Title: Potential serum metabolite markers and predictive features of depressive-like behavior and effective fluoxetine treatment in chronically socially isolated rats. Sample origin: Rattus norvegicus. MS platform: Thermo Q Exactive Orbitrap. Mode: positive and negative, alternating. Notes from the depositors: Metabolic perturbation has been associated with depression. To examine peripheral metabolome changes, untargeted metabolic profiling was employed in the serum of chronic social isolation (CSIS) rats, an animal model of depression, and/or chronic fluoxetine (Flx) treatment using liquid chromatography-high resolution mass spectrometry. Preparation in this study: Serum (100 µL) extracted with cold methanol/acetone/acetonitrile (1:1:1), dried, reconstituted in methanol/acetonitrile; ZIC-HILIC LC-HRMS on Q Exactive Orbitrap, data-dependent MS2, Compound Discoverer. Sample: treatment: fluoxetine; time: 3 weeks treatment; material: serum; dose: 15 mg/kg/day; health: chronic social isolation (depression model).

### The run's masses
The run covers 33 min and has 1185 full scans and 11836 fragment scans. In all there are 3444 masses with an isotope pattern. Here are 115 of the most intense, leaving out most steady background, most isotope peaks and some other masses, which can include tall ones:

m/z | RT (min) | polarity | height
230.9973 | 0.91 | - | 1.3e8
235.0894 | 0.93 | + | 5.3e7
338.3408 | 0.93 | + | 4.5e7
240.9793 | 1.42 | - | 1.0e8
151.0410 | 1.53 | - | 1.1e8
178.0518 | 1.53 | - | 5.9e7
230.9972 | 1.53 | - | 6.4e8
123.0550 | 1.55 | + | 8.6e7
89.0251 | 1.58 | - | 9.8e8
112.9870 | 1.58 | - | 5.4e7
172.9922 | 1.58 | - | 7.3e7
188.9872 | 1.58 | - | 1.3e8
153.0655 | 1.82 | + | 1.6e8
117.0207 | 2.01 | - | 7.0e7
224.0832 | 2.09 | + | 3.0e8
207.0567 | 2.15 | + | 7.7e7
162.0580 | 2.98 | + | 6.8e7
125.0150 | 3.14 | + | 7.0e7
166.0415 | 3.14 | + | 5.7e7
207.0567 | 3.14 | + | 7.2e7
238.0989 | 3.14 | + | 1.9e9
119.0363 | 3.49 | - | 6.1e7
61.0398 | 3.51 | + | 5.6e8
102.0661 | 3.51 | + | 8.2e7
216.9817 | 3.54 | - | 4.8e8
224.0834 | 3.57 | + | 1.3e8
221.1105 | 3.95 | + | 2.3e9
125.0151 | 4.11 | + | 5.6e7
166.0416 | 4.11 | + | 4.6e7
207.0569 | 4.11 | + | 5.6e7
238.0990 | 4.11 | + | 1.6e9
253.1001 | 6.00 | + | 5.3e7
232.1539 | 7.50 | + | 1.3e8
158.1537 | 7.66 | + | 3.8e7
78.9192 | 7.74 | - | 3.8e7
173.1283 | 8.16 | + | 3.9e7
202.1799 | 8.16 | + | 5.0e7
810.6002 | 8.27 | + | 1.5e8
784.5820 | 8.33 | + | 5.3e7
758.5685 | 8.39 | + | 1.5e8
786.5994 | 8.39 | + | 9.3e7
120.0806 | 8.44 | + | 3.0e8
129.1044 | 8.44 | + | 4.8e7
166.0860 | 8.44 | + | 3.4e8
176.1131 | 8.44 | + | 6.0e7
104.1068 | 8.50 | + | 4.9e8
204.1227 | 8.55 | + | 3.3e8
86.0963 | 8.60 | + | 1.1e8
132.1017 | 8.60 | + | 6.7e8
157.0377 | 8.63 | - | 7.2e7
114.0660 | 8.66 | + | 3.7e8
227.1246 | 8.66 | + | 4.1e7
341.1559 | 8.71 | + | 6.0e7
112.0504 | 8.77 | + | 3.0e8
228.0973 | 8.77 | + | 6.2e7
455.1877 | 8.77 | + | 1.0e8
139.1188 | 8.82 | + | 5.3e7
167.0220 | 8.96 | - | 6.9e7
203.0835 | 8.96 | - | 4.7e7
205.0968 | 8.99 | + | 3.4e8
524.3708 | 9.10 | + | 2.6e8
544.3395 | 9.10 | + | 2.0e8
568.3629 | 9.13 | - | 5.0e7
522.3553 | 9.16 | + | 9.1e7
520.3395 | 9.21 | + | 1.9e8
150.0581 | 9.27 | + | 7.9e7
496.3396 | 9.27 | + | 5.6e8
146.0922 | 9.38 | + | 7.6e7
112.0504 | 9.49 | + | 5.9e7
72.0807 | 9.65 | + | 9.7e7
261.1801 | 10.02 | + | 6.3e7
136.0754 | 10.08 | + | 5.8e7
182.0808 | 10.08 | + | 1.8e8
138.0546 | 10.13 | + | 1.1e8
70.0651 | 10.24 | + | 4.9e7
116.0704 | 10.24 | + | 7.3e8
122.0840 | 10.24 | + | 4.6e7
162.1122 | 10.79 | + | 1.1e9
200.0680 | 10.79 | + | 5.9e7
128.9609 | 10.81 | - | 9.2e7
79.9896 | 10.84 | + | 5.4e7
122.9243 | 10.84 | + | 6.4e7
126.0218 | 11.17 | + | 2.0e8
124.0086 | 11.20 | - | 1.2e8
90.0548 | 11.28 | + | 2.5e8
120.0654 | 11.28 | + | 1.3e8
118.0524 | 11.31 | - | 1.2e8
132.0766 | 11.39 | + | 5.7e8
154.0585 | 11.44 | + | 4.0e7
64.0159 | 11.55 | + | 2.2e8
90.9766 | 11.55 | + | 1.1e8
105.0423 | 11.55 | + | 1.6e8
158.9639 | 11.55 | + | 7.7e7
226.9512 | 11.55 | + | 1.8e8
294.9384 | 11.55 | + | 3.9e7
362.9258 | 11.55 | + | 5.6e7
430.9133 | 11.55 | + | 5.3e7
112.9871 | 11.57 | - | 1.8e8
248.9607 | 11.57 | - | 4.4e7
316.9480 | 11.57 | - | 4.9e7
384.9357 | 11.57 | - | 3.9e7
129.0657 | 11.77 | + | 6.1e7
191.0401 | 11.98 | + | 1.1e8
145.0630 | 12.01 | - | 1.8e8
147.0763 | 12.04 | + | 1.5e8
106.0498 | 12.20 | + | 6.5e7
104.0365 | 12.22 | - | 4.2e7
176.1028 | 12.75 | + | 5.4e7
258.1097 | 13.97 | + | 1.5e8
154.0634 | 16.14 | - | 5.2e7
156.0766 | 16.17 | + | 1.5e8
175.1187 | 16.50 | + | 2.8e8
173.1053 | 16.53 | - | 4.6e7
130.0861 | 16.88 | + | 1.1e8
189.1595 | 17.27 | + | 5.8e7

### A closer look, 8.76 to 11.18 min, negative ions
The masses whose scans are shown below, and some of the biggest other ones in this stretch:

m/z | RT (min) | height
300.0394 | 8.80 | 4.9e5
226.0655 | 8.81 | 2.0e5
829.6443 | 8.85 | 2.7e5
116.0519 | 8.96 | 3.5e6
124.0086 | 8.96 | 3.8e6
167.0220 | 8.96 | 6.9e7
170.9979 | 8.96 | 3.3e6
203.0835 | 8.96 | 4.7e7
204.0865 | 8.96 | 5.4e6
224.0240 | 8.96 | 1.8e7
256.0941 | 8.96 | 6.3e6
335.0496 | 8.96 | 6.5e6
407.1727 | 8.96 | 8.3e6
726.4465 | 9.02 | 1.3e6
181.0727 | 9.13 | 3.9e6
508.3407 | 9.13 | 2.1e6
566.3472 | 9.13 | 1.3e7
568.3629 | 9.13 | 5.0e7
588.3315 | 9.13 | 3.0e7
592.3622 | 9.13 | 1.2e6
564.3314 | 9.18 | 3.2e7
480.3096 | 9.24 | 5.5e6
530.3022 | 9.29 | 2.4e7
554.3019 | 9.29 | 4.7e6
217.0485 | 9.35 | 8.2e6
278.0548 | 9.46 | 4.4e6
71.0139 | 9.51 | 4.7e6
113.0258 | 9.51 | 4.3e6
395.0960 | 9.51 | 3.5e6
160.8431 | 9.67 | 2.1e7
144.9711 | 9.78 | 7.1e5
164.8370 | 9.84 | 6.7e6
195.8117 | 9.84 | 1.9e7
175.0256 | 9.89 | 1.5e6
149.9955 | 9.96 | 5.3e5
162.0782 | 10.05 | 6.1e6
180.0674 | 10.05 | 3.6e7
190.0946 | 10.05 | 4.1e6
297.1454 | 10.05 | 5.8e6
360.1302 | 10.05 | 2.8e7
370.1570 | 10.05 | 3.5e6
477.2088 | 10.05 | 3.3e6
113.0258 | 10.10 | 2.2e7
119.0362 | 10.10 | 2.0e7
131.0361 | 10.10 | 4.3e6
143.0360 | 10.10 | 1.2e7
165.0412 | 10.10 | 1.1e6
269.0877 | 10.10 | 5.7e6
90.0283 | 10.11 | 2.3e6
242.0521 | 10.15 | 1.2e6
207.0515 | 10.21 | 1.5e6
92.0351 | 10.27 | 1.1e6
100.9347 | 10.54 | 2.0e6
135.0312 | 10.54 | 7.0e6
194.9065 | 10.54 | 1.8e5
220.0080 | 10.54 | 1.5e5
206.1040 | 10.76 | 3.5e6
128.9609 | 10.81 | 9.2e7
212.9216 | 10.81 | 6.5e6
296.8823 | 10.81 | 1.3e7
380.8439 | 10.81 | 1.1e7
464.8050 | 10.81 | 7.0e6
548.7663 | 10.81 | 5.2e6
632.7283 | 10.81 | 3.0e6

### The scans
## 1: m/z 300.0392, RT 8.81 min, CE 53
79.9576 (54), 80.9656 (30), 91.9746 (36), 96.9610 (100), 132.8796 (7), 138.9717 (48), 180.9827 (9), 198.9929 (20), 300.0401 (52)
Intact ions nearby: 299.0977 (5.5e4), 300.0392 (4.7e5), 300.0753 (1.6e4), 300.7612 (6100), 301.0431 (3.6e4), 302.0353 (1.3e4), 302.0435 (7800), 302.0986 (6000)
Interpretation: Likely formula C8H15NO9S ([M-H]-, ion C8H14NO9S-).
Candidates for C8H15NO9S [M-H]-, with the chance of each:
  42% N-Acetylglucosamine 6-sulfate, CC(=O)NC1C(O)OC(COS(=O)(=O)O)C(O)C1O
  23% CC(=O)NC1C(O)OC(CO)C(OS(=O)(=O)O)C1O
  5% N-acetyl-d-galactosamine 4-sulfate, CC(=O)NC(C=O)C(O)C(OS(=O)(=O)O)C(O)CO
  5% N-Acetylgalactosamine 6-sulfate, CC(=O)NC(C=O)C(O)C(O)C(O)COS(=O)(=O)O
  25% none of these
Peak assignments:
  300.0401 = C8H14NO9S- precursor
  198.9929 = C4H7O7S-
  180.9827 = C4H5O6S-
  138.9717 = C2H3O5S-
  96.9610 = HO4S-
  80.9656 = HO3S-

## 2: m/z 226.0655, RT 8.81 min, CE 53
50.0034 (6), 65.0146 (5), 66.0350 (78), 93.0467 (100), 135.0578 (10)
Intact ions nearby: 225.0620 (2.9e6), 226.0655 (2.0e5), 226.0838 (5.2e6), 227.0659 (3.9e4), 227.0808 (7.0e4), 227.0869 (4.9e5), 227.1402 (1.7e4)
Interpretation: Tentative formulas, best first: C9H12N3O2S-, score 0.80. If C9H12N3O2S-: assigned ions: 135.0578 C7H7N2O-, 93.0467 C5H5N2-, 66.0350 C4H4N-, 65.0146 C3HN2-, 50.0034 C3N-. The spectrum may be mixed.

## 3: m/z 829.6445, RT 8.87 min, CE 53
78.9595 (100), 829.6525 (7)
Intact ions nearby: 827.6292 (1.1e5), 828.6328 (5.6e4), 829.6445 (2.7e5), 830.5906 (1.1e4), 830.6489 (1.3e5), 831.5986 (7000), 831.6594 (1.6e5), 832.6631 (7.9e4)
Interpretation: Likely the lipid SM 40:2;O2 (C45H89N2O6P, [M+HCOO]-). This scan alone may not settle the call.
Peak assignments:
  829.6525 = C46H90N2O8P- precursor
  78.9595 = O3P-

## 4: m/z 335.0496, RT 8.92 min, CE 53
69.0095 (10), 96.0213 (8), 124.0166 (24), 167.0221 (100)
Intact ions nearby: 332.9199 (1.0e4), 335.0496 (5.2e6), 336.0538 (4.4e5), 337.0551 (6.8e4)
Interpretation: Composition C10H7N8O6-; not identified further.
Peak assignments:
  167.0221 = C5H3N4O3-
  124.0166 = C4H2N3O2-
  96.0213 = C3H2N3O-
  69.0095 = C2HN2O-

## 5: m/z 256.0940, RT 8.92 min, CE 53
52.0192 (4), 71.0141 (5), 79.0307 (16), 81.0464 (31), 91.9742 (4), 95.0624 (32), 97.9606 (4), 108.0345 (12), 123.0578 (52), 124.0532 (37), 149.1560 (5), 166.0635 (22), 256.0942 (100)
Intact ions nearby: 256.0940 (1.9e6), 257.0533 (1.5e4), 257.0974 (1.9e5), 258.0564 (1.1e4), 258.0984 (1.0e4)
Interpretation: Composition C10H14N3O5-; not identified further. Class: Pyrimidine nucleosides.
Peak assignments:
  256.0942 = C10H14N3O5- precursor
  166.0635 = C7H8N3O2-
  124.0532 = C7H8O2-•
  123.0578 = C6H7N2O-
  95.0624 = C5H7N2-
  81.0464 = C4H5N2-
  79.0307 = C4H3N2-
  71.0141 = C3H3O2-
  52.0192 = C3H2N-

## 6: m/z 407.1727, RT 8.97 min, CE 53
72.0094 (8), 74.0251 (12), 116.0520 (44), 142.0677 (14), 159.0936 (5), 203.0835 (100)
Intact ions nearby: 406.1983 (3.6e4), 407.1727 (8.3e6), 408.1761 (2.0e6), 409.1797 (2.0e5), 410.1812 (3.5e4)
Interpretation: Composition C22H23N4O4-; not identified further.
Peak assignments:
  203.0835 = C11H11N2O2-
  159.0936 = C10H11N2-
  142.0677 = C10H8N-
  74.0251 = C2H4NO2-
  72.0094 = C2H2NO2-

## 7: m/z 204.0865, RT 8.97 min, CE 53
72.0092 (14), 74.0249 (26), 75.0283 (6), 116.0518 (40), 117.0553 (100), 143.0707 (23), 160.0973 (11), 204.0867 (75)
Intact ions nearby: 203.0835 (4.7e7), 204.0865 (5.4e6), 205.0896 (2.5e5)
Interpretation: Mass differences fit CO2 to 160.0973.

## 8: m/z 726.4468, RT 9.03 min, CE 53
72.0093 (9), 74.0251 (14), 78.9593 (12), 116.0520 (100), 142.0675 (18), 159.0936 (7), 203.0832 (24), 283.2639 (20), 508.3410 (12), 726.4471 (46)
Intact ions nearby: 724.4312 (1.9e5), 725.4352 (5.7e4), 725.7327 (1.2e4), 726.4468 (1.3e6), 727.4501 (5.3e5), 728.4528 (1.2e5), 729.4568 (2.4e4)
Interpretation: No confident match or formula.

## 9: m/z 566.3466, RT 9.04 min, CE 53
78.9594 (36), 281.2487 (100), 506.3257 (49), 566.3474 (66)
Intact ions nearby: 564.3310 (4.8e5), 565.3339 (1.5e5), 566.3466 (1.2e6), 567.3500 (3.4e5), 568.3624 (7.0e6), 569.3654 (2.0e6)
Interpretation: Fragments are those of a lysophosphatidylcholine. Mass fits LPC 18:1, C26H52NO7P, as [M+HCOO]-.
Peak assignments:
  566.3474 = C27H53NO9P- precursor
  506.3257 = C25H49NO7P-
  281.2487 = C18H33O2-
  78.9594 = O3P-

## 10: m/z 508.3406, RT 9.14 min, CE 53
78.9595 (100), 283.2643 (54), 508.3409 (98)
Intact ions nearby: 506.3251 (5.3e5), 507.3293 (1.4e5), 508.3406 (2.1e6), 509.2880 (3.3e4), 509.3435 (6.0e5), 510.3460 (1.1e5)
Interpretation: Tentative composition C25H51NO7P-.
Peak assignments:
  508.3409 = C25H51NO7P- precursor
  283.2643 = C18H35O2-
  78.9595 = O3P-

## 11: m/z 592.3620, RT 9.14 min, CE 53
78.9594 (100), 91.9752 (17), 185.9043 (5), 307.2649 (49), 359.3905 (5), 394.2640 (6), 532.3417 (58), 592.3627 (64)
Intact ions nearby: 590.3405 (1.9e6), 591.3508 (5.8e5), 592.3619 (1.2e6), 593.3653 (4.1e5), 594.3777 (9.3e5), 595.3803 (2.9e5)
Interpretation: Level 3: LPC 20:2 | C28H54NO7P | [M+HCOO]-.
Peak assignments:
  592.3627 = C29H55NO9P- precursor
  532.3417 = C27H51NO7P-
  307.2649 = C20H35O2-
  78.9594 = O3P-

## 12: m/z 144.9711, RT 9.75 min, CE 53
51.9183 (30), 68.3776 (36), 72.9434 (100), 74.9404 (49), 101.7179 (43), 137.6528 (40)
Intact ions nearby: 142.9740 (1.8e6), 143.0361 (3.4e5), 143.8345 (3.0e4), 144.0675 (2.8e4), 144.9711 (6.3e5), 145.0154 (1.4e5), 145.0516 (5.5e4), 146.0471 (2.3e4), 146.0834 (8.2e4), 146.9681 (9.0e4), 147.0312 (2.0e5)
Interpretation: Reads as inorganic or metal-containing ion. This scan alone may not settle the call.

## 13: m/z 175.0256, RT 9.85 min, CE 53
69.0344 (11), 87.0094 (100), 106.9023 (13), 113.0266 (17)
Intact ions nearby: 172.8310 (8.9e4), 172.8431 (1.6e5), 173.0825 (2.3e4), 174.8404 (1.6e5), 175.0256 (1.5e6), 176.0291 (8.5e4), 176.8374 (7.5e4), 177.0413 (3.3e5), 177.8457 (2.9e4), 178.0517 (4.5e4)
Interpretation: Tentative composition C6H7O6-.
Peak assignments:
  87.0094 = C3H3O3-
  69.0344 = C4H5O-

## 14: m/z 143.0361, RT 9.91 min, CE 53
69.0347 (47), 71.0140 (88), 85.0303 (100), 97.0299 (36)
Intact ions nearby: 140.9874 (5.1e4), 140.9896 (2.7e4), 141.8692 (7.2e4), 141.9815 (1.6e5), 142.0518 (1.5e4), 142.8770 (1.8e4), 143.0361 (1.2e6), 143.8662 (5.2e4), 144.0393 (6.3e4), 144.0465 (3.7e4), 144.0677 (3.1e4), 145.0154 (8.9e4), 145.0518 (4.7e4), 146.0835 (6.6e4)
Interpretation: Tentative composition C6H7O4-.
Peak assignments:
  97.0299 = C5H5O2-
  85.0303 = C4H5O2-
  71.0140 = C3H3O2-
  69.0347 = C4H5O-

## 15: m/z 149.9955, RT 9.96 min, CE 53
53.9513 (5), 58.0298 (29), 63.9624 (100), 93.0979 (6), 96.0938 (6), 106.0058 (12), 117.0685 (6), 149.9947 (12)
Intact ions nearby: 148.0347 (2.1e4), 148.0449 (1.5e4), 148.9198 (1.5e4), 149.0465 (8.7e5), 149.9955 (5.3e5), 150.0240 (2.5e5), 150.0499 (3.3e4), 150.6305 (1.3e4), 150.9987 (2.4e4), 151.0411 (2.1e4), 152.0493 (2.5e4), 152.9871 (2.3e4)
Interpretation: Mass differences fit CO2 to 106.0058.

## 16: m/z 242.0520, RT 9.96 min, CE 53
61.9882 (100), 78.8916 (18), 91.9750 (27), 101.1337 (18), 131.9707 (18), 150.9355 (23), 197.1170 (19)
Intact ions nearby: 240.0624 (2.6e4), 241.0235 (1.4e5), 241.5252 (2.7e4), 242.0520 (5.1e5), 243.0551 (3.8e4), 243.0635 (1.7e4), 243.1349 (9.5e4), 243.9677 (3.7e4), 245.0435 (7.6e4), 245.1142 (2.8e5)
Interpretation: Reads as inorganic or metal-containing ion.

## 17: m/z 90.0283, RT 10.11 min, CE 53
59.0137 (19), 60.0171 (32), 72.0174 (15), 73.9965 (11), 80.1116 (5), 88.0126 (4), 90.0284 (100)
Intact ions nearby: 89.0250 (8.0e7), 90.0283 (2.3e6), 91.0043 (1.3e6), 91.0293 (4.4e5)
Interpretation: Mass differences fit H2O to 72.0174, CH2O to 60.0171.

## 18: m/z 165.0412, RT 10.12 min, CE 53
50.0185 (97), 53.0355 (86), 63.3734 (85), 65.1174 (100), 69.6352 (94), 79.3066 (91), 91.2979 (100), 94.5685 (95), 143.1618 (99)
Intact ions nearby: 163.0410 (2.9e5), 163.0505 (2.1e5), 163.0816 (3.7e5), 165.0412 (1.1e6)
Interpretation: Tentative composition C6H5N4O2-. Much of the strong signal is not assigned to this ion.

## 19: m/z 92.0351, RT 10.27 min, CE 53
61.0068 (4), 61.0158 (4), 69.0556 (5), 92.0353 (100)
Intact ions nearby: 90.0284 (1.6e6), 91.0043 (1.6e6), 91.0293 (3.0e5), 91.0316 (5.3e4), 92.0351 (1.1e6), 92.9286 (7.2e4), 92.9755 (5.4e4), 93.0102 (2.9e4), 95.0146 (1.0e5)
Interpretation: Tentative composition C2H6NO3-.

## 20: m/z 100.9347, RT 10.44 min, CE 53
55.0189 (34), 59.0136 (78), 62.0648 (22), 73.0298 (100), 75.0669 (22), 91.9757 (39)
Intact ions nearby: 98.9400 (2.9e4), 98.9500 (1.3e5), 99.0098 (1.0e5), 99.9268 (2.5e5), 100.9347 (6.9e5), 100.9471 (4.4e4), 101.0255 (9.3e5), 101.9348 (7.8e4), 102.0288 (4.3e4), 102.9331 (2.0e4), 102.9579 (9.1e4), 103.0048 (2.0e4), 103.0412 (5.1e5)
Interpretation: Unassigned. The spectrum may be mixed.

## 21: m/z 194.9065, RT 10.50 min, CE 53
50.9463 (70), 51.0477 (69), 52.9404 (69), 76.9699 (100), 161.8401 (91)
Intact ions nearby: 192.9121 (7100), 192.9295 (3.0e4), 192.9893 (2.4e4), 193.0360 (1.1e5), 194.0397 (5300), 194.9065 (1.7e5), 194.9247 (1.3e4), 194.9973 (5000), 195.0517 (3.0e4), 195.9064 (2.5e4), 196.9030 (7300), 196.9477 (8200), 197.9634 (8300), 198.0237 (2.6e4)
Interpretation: Reads as inorganic or metal-containing ion.

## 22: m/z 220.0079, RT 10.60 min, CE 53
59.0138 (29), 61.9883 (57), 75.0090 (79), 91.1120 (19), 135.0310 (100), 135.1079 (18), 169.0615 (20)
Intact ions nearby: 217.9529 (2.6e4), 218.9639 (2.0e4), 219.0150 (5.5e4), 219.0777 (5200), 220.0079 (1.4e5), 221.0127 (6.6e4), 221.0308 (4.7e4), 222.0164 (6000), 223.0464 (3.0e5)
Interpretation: No annotation.

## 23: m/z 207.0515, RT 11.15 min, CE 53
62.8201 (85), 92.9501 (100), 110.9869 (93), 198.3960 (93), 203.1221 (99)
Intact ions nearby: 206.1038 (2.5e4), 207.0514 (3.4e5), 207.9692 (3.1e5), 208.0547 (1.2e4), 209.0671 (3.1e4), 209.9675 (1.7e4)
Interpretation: Tentative composition C7H11O7-. This scan alone may not settle the call. Much of the strong signal is not assigned to this ion.

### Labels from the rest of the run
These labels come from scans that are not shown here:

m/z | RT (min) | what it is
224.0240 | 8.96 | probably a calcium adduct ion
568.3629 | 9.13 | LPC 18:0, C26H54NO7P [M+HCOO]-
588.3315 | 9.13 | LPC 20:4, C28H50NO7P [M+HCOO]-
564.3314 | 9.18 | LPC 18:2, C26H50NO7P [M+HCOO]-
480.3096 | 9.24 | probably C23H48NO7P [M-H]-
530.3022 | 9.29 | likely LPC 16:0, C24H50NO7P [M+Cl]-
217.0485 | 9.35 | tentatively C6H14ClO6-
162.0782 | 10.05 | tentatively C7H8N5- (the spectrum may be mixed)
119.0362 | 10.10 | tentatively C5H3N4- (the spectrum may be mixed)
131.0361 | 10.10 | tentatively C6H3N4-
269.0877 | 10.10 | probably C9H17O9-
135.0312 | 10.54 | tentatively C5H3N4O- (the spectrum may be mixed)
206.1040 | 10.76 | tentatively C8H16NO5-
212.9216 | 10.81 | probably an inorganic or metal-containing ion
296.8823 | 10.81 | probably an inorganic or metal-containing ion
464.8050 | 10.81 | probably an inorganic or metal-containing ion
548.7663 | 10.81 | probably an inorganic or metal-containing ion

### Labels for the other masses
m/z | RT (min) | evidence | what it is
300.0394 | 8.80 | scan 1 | probably C8H15NO9S [M-H]-
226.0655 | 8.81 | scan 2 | unknown
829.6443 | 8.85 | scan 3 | likely SM 40:2;O2, C45H89N2O6P [M+HCOO]-
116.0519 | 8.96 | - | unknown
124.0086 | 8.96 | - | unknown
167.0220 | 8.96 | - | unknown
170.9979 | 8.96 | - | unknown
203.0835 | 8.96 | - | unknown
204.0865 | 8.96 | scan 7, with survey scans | probably an isotope peak of 203.0835
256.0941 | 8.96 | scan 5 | C10H14N3O5-
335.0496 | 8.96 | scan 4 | C10H7N8O6-
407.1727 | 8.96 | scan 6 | C22H23N4O4-
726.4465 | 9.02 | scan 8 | unknown
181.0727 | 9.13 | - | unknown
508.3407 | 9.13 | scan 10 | tentatively C25H51NO7P-
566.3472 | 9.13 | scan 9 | LPC 18:1, C26H52NO7P [M+HCOO]-
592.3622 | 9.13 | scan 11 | LPC 20:2, C28H54NO7P [M+HCOO]-
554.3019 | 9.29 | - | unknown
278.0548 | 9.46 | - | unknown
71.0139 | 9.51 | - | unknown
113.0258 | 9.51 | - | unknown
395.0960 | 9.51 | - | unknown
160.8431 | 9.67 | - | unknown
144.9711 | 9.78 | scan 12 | probably an inorganic or metal-containing ion
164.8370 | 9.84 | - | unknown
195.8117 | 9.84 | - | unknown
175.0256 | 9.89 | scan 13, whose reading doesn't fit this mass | unknown
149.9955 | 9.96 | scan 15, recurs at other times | unknown (perhaps background, or a peak's tail)
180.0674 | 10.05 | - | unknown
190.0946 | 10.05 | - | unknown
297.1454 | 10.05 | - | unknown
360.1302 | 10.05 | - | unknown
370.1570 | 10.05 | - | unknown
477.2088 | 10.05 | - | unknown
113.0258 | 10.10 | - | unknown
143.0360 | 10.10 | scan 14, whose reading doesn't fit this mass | unknown
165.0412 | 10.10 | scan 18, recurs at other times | tentatively C6H5N4O2- (the spectrum may be mixed) (perhaps background, or a peak's tail)
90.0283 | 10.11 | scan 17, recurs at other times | unknown (perhaps background, or a peak's tail)
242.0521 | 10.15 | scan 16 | probably an inorganic or metal-containing ion
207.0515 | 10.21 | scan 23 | tentatively C7H11O7- (the spectrum may be mixed)
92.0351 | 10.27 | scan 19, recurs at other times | tentatively C2H6NO3- (perhaps background, or a peak's tail)
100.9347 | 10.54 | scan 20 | unknown
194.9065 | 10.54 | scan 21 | probably an inorganic or metal-containing ion
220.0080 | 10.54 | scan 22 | unknown
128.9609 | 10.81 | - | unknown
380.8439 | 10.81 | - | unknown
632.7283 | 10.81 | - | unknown